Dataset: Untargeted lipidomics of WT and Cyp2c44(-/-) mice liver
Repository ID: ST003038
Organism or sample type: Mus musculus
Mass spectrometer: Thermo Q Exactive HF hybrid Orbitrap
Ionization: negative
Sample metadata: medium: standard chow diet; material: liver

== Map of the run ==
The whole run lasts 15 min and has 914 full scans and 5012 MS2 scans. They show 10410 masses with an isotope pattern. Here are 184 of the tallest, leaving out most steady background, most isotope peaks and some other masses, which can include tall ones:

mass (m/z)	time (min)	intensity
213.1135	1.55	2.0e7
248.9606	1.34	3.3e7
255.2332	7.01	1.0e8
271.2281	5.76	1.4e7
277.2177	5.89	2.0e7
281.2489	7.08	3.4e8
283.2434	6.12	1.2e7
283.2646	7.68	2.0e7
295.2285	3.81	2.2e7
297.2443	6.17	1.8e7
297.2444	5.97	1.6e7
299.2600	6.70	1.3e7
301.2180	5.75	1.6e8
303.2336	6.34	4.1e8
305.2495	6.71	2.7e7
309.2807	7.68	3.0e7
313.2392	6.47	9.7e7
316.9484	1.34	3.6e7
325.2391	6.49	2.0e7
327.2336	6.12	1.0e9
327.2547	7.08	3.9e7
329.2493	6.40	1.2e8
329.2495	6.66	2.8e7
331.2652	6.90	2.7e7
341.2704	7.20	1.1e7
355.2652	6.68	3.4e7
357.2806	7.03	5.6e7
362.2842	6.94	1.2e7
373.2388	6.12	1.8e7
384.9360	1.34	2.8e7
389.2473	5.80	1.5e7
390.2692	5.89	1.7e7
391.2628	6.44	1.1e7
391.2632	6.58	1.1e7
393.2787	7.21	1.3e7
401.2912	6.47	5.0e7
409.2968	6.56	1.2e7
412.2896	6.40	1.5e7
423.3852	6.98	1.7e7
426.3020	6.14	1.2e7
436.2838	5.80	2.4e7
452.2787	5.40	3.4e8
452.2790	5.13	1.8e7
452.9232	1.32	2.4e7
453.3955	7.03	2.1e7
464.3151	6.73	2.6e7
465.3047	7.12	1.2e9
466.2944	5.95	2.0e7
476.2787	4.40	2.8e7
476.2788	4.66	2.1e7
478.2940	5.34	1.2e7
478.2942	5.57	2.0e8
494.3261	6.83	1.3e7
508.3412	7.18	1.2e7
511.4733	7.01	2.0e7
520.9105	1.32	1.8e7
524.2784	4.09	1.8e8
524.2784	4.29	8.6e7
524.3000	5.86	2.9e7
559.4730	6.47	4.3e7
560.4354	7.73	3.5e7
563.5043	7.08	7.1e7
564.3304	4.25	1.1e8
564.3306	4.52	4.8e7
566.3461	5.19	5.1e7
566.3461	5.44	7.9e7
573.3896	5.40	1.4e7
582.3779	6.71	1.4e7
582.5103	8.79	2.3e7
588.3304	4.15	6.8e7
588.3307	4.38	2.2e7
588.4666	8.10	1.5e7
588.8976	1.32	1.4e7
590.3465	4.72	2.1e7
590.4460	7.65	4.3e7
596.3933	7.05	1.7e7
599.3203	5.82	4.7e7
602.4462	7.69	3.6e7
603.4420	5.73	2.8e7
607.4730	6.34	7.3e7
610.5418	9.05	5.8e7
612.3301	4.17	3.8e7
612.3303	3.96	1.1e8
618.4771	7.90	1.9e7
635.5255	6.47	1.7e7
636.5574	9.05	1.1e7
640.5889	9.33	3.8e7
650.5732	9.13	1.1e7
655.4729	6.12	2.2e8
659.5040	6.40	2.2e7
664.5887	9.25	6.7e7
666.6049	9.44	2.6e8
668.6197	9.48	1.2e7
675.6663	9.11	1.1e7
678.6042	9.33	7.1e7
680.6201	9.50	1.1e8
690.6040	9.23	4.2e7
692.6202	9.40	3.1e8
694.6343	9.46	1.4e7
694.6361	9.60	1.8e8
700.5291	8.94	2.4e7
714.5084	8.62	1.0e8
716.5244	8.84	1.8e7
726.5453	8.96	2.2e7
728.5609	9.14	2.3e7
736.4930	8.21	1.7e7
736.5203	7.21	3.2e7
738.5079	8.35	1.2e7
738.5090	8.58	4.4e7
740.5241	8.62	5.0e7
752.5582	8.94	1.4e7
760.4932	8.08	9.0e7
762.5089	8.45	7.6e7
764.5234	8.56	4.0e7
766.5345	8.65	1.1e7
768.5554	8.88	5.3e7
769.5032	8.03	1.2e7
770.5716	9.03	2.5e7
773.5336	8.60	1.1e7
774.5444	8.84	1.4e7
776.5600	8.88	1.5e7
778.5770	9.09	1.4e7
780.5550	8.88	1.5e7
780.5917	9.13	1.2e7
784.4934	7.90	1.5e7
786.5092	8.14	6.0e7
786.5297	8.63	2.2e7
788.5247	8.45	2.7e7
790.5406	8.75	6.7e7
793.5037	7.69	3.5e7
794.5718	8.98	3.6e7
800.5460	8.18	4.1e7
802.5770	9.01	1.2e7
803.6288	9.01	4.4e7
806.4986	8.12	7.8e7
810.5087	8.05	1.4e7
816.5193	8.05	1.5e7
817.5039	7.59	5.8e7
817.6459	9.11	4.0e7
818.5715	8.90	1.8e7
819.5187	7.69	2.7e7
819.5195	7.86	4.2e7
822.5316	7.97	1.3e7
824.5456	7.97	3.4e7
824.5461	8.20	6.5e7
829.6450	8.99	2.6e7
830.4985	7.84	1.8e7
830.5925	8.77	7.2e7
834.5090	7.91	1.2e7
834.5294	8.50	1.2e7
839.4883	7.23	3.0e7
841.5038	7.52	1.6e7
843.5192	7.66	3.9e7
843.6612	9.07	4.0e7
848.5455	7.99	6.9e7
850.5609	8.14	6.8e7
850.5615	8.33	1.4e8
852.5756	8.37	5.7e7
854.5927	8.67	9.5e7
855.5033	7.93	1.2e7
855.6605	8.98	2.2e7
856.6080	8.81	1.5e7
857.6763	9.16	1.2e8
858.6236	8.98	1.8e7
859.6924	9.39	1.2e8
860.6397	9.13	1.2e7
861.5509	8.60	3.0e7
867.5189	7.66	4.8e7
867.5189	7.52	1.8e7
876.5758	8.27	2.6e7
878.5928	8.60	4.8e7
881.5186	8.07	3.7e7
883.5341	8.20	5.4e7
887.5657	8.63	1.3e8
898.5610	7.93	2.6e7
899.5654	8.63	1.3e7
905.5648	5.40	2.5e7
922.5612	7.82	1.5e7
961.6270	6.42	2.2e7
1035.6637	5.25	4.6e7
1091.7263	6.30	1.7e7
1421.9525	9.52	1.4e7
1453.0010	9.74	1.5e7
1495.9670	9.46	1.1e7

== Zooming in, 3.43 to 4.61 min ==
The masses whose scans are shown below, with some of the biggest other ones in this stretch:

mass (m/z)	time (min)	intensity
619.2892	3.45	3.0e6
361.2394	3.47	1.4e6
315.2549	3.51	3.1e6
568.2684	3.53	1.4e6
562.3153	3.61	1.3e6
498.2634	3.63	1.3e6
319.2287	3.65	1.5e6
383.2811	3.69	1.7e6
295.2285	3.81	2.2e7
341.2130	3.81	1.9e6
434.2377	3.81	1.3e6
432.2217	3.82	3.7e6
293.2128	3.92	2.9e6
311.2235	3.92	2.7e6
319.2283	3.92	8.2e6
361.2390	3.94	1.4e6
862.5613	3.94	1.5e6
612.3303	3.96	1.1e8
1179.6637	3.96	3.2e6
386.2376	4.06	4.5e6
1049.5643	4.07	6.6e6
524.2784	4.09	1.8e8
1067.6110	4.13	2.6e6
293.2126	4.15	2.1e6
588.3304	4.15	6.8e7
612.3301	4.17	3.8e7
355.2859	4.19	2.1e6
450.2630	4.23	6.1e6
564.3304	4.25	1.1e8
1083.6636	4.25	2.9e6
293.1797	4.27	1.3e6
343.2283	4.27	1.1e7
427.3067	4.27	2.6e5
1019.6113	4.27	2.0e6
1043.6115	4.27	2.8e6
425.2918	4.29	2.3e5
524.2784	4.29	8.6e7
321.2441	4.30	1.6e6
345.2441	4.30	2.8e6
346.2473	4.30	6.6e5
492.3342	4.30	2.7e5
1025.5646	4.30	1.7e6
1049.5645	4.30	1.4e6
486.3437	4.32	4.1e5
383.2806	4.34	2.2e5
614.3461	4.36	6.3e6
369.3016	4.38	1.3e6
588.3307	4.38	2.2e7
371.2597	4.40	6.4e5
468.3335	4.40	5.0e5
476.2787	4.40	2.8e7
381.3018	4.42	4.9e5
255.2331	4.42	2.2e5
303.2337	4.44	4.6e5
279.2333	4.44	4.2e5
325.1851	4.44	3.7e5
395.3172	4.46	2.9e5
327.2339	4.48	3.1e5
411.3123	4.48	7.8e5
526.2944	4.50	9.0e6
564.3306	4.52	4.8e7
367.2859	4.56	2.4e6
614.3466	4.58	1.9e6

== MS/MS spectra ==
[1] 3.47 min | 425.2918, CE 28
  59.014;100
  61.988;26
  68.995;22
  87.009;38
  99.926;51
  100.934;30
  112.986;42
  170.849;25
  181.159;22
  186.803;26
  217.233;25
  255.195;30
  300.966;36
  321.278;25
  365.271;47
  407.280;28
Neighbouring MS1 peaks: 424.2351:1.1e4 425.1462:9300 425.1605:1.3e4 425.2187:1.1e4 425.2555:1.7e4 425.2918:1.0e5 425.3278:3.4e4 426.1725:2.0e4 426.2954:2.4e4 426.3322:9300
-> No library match. Formula: undetermined. Losses from the precursor: C2H4O2 to 365.271. Small ions: 87.009 C3H3O3-, 59.014 C2H3O2-. The spectrum may be mixed.

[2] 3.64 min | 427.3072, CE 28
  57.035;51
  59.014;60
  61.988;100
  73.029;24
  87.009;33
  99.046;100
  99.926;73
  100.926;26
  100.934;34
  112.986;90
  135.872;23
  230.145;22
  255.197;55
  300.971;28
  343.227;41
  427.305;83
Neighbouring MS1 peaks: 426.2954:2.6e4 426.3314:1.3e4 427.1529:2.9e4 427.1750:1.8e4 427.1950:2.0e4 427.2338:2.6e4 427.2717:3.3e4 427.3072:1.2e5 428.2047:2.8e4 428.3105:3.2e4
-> Tentative composition C24H43O6-. Another ion of the same compound would help confirm this. The spectrum may be mixed.

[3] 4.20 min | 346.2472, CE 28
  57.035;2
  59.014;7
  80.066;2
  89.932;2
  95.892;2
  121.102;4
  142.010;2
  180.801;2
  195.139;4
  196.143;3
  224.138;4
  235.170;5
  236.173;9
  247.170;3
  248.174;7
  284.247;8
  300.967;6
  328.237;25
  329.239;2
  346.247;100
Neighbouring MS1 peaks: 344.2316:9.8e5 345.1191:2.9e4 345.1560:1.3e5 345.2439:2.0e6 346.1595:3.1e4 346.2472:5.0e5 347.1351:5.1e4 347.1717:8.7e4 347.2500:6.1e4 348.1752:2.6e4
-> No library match. Formula: undetermined. Losses from the precursor: H2O to 328.237. Small ions: 121.102 C9H13-, 59.014 C2H3O2-, 57.035 C3H5O-.

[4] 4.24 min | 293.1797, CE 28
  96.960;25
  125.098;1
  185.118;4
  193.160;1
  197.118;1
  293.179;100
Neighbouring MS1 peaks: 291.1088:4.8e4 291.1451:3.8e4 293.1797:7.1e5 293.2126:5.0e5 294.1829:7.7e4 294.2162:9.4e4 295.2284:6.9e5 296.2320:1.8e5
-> Likely formula C14H30O4S ([M-H]-, ion C14H29O4S-). Confidence 0.93. Class: Organic sulfuric acids and derivatives.
Peak assignments: m/z 96.960 HO4S-; m/z 125.098 C8H13O-; m/z 185.118 C10H17O3-; m/z 193.160 C13H21O-; m/z 197.118 C11H17O3-; m/z 293.179 C14H29O4S- precursor

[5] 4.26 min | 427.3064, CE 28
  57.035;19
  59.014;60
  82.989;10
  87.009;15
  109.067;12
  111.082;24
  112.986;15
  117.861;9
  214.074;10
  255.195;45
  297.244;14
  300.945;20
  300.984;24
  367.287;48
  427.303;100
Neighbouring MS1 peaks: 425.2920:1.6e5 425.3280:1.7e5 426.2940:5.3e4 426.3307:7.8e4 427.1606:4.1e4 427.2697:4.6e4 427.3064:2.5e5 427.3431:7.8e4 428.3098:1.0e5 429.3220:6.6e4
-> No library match. Formula: undetermined. Small ions: 111.082 C7H11O-, 109.067 C7H9O-, 87.009 C3H3O3-, 59.014 C2H3O2-, 57.035 C3H5O-.

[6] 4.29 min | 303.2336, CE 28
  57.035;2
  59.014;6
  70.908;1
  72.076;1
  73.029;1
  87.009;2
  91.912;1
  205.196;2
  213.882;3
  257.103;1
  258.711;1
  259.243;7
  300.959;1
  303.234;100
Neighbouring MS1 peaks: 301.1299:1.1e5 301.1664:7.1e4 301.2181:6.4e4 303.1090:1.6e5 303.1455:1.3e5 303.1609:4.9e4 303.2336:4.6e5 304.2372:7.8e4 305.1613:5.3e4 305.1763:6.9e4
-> Tentative composition C20H31O2-. A better scan would help confirm this. Confidence 0.87.
Peak assignments: m/z 57.035 C3H5O-; m/z 59.014 C2H3O2-; m/z 73.029 C3H5O2-; m/z 205.196 C15H25- (C5H6O2 lost); m/z 259.243 C19H31- (CO2 lost); m/z 303.234 C20H31O2- precursor

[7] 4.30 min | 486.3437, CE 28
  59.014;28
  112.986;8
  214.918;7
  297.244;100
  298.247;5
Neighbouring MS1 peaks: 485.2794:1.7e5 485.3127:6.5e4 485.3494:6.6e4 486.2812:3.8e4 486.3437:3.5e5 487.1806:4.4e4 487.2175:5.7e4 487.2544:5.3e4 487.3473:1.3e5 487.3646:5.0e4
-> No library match. Tentative formulas, best first: C26H48NO7-, score 0.83. Assuming C26H48NO7-: fragment formulas: 297.244 C18H33O3-, 59.014 C2H3O2-.

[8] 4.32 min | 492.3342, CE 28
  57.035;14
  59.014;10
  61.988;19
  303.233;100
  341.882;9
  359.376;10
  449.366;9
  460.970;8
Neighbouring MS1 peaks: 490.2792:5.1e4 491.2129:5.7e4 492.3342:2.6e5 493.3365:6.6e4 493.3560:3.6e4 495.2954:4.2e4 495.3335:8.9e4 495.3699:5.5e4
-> Tentative composition C28H46NO6-. Confidence 0.84.
Peak assignments: m/z 57.035 C3H5O-; m/z 59.014 C2H3O2-; m/z 303.233 C20H31O2-

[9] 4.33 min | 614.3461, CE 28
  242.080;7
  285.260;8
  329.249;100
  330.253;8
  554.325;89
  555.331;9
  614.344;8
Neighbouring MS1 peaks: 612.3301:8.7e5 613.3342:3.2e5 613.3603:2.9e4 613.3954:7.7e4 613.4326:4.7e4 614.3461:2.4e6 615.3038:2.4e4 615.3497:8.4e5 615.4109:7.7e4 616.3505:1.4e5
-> lysophosphatidylcholine; LPC 22:5; C30H52NO7P; [M+HCOO]-.
Peak assignments: m/z 242.080 C7H17NO6P-; m/z 285.260 C21H33-; m/z 329.249 C22H33O2-; m/z 554.325 C29H49NO7P- (C2H4O2 lost); m/z 614.344 C31H53NO9P- precursor

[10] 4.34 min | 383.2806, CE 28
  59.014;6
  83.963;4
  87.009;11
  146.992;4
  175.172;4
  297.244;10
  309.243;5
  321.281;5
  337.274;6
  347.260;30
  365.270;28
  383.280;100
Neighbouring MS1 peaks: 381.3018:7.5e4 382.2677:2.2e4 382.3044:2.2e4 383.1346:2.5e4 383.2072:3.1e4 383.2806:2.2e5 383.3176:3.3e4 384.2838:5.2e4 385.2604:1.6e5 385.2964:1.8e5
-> Ion formula C22H39O5-; adduct and structure open. Confidence 1.00.
Peak assignments: m/z 59.014 C2H3O2-; m/z 87.009 C3H3O3-; m/z 297.244 C18H33O3- (C4H6O2 lost); m/z 309.243 C19H33O3- (C3H6O2 lost); m/z 321.281 C21H37O2- (CH2O3 lost); m/z 337.274 C21H37O3- (CH2O2 lost); m/z 347.260 C22H35O3- (2 H2O lost); m/z 365.270 C22H37O4- (H2O lost); m/z 383.280 C22H39O5- precursor

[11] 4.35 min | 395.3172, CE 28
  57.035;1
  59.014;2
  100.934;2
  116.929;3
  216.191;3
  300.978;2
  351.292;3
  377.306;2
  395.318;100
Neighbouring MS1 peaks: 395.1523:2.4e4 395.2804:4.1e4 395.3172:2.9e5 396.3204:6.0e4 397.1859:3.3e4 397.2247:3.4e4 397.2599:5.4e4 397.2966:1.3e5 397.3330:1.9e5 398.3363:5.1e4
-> Tentative composition C24H43O4-.

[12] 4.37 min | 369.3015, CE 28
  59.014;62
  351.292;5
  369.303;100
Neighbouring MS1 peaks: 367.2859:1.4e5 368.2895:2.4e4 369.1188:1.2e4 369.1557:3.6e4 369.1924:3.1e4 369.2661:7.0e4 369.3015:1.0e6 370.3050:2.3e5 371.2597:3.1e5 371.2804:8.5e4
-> Ion formula C22H41O4-; adduct and structure open. Confidence 1.00.
Peak assignments: m/z 59.014 C2H3O2-; m/z 351.292 C22H39O3- (H2O lost); m/z 369.303 C22H41O4- precursor

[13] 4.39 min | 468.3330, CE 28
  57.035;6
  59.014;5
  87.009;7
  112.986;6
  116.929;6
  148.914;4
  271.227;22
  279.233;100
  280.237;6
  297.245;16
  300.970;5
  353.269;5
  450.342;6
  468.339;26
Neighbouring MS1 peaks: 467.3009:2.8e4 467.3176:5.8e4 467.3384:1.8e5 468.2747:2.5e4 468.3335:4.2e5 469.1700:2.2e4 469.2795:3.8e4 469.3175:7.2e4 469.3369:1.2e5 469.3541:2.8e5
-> Best formula C26H47NO6 as [M-H]-; not identified further.
Peak assignments: m/z 57.035 C3H5O-; m/z 59.014 C2H3O2-; m/z 87.009 C3H3O3-; m/z 271.227 C16H31O3-; m/z 279.233 C18H31O2-; m/z 297.245 C18H33O3-; m/z 353.269 C21H37O4-; m/z 468.339 C26H46NO6- precursor

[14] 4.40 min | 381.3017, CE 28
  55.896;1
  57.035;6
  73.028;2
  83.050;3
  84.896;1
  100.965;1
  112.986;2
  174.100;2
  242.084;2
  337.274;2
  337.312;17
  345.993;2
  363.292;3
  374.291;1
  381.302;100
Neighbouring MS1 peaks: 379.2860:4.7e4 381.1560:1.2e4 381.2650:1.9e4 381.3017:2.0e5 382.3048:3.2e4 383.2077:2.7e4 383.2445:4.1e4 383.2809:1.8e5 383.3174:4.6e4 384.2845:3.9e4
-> Likely formula C23H42O4 ([M-H]-, ion C23H41O4-). Confidence 0.94.
Peak assignments: m/z 57.035 C3H5O-; m/z 83.050 C5H7O-; m/z 337.312 C22H41O2- (CO2 lost); m/z 363.292 C23H39O3- (H2O lost); m/z 381.302 C23H41O4- precursor
Chance of each structure for C23H42O4 [M-H]-: CCCCCCCCCCCC(C(C)C(=O)O)C1(CCCCC(=O)O)CC1, p=0.07; CCCCCCCCCCCCCCCC1(C)CC2(C)OC(=O)CC2OO1, p=0.04; 3-[1-(6-carboxyhexyl)cyclopropyl]-2-methyldodecanoic acid, CCCCCCCCCC(C(C)C(=O)O)C1(CCCCCCC(=O)O)CC1, p=0.03; not listed, p=0.86

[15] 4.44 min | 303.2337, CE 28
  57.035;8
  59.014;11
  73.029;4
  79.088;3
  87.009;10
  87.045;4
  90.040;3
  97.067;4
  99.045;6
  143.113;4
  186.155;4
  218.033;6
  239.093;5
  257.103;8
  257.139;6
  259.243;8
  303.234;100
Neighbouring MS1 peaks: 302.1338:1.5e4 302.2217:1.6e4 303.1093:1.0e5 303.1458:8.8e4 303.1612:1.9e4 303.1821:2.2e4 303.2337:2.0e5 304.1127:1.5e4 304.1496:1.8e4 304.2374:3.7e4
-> Tentative composition C20H31O2-. A better scan would help confirm this. The spectrum may be mixed.

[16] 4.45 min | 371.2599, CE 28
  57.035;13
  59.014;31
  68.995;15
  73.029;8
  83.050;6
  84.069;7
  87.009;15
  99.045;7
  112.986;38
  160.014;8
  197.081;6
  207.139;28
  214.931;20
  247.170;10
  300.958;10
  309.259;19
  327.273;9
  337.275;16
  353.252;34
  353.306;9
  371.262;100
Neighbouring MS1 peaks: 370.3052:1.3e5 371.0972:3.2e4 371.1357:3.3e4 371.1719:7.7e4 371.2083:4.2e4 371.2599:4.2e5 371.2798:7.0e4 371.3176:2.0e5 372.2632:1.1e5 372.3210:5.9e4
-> Tentative composition C24H35O3-. The spectrum may be mixed.

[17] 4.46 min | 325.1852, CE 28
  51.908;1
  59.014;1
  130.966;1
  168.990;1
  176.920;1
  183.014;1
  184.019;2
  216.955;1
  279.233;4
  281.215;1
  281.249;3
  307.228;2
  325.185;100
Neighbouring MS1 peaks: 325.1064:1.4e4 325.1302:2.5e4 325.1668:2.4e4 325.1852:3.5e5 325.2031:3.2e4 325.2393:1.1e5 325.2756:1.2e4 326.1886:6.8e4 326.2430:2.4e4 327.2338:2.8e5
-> Tentative composition C18H29O3S-. This spectrum alone may not be enough to confirm it.

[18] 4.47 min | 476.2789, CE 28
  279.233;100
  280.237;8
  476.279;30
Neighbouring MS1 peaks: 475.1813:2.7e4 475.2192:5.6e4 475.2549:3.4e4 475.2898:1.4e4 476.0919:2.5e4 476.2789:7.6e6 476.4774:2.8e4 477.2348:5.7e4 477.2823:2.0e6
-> Lipid: LPE 18:2 (C23H44NO7P, [M-H]-). Double-bond position and branching are not determined.
Peak assignments: m/z 279.233 C18H31O2-; m/z 476.279 C23H43NO7P- precursor

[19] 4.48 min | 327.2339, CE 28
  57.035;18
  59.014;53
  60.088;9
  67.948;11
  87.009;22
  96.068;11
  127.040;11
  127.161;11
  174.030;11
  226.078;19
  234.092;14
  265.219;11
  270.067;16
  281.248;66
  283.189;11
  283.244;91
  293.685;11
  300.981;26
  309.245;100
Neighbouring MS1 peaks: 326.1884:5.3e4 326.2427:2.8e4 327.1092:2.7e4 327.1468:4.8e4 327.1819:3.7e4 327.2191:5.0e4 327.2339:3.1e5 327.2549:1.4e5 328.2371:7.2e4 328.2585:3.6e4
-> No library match. Formula: undetermined. Losses from the precursor: CO2 to 283.244. Small ions: 87.009 C3H3O3-, 59.014 C2H3O2-, 57.035 C3H5O-. The spectrum may be mixed.

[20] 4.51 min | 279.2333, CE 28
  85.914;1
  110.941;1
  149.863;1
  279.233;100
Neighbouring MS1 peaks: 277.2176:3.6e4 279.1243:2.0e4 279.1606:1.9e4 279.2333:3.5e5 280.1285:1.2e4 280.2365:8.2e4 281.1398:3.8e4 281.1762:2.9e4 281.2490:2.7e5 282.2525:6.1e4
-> Tentative composition C18H31O2-. Possibly formed in the source.

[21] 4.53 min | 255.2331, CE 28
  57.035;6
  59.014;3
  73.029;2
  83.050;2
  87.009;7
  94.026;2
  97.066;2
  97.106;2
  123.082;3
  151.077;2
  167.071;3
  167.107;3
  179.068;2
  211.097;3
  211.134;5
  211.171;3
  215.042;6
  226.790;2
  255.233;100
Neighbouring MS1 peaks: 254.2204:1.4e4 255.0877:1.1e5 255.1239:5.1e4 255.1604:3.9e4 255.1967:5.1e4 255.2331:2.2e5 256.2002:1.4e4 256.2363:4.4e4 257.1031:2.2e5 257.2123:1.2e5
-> Likely formula C16H32O2 ([M-H]-, ion C16H31O2-). The spectrum may be mixed.

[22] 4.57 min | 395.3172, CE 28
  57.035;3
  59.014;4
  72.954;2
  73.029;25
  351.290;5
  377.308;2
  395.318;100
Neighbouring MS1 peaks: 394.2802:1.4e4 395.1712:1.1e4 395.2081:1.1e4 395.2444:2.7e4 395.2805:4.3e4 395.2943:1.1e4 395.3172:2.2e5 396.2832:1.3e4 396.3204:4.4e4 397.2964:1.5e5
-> Ion formula C24H43O4-; adduct and structure open. Confidence 1.00.
Peak assignments: m/z 57.035 C3H5O-; m/z 59.014 C2H3O2-; m/z 73.029 C3H5O2-; m/z 351.290 C22H39O3- (C2H4O lost); m/z 377.308 C24H41O3- (H2O lost); m/z 395.318 C24H43O4- precursor

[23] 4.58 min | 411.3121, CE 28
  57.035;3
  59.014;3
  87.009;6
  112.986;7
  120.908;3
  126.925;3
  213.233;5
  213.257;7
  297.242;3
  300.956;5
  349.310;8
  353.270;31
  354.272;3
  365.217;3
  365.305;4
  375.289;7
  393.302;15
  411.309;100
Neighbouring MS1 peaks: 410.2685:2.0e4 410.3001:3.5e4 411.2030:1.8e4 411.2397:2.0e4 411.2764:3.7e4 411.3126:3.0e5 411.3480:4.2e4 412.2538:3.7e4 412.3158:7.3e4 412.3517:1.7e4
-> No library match. Tentative formulas, best first: C24H43O5-, score 0.95. Assuming C24H43O5-: fragment formulas: 393.302 C24H41O4-, 365.305 C23H41O3-, 353.270 C21H37O4-, 349.310 C23H41O2-, 87.009 C3H3O3-, 59.014 C2H3O2-, 57.035 C3H5O-. Losses from the precursor: H2O to 393.302.

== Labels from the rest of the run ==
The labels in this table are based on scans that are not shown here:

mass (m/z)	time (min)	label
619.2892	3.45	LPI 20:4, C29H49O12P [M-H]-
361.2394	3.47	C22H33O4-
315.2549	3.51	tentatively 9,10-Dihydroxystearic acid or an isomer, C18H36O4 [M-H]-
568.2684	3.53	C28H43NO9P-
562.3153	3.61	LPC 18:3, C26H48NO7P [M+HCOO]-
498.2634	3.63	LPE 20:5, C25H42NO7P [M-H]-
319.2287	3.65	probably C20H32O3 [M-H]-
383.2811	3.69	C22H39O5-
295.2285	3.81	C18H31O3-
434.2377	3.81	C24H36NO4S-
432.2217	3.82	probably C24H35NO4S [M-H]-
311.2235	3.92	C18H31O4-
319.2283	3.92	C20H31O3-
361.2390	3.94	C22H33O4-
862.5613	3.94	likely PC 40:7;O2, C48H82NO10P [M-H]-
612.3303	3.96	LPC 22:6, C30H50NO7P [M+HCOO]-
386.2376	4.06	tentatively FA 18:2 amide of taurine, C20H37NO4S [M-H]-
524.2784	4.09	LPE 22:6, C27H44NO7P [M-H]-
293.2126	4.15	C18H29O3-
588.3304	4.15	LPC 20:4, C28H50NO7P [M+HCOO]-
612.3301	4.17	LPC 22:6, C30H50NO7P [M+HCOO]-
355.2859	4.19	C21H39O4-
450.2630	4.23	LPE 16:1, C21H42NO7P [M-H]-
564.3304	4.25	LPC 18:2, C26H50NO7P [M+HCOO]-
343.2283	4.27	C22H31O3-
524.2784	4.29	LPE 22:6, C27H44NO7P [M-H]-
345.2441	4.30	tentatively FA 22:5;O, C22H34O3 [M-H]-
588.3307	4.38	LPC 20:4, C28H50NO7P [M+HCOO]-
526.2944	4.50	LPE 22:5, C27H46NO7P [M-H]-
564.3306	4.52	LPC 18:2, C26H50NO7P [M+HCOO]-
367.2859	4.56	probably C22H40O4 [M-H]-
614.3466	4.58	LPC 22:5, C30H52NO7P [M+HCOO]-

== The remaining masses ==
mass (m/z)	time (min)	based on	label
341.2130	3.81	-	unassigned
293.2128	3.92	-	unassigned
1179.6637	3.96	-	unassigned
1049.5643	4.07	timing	probably [2M-H]- of the molecule that gives 524.2784 (LPE 22:6)
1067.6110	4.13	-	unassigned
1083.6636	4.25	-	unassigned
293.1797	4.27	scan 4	probably C14H30O4S [M-H]-
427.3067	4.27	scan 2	tentatively C24H43O6- (the spectrum may be mixed)
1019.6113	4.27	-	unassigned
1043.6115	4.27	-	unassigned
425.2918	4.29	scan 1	unassigned
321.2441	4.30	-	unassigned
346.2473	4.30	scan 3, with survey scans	probably an isotope peak of 345.2441
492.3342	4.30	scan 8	tentatively C28H46NO6-
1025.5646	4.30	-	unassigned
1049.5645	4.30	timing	probably [2M-H]- of the molecule that gives 524.2784 (LPE 22:6)
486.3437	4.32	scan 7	unassigned
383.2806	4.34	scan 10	C22H39O5-
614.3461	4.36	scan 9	LPC 22:5, C30H52NO7P [M+HCOO]-
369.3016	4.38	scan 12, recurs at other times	C22H41O4- (perhaps background, or a peak's tail)
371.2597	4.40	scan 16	tentatively C24H35O3- (the spectrum may be mixed)
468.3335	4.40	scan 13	probably C26H47NO6 [M-H]-
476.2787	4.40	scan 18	LPE 18:2, C23H44NO7P [M-H]-
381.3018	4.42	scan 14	probably C23H42O4 [M-H]-
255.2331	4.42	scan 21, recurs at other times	probably C16H32O2 [M-H]- (the spectrum may be mixed) (perhaps background, or a peak's tail)
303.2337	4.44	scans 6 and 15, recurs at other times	tentatively C20H31O2- (perhaps background, or a peak's tail)
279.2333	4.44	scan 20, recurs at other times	tentatively C18H31O2- (perhaps background, or a peak's tail)
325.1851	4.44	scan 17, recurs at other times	tentatively C18H29O3S- (perhaps background, or a peak's tail)
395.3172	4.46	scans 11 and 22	tentatively C24H43O4-
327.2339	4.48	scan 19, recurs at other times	unassigned (perhaps background, or a peak's tail)
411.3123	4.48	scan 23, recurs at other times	unassigned (perhaps background, or a peak's tail)

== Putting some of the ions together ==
- At 4.09 min, 2 masses probably come from one molecule, LPE 22:6 (C27H44NO7P): 524.2784 [M-H]- and 1049.5643 [2M-H]-.
- At 4.29 min, 2 masses probably come from one molecule, LPE 22:6 (C27H44NO7P): 524.2784 [M-H]- and 1049.5645 [2M-H]-.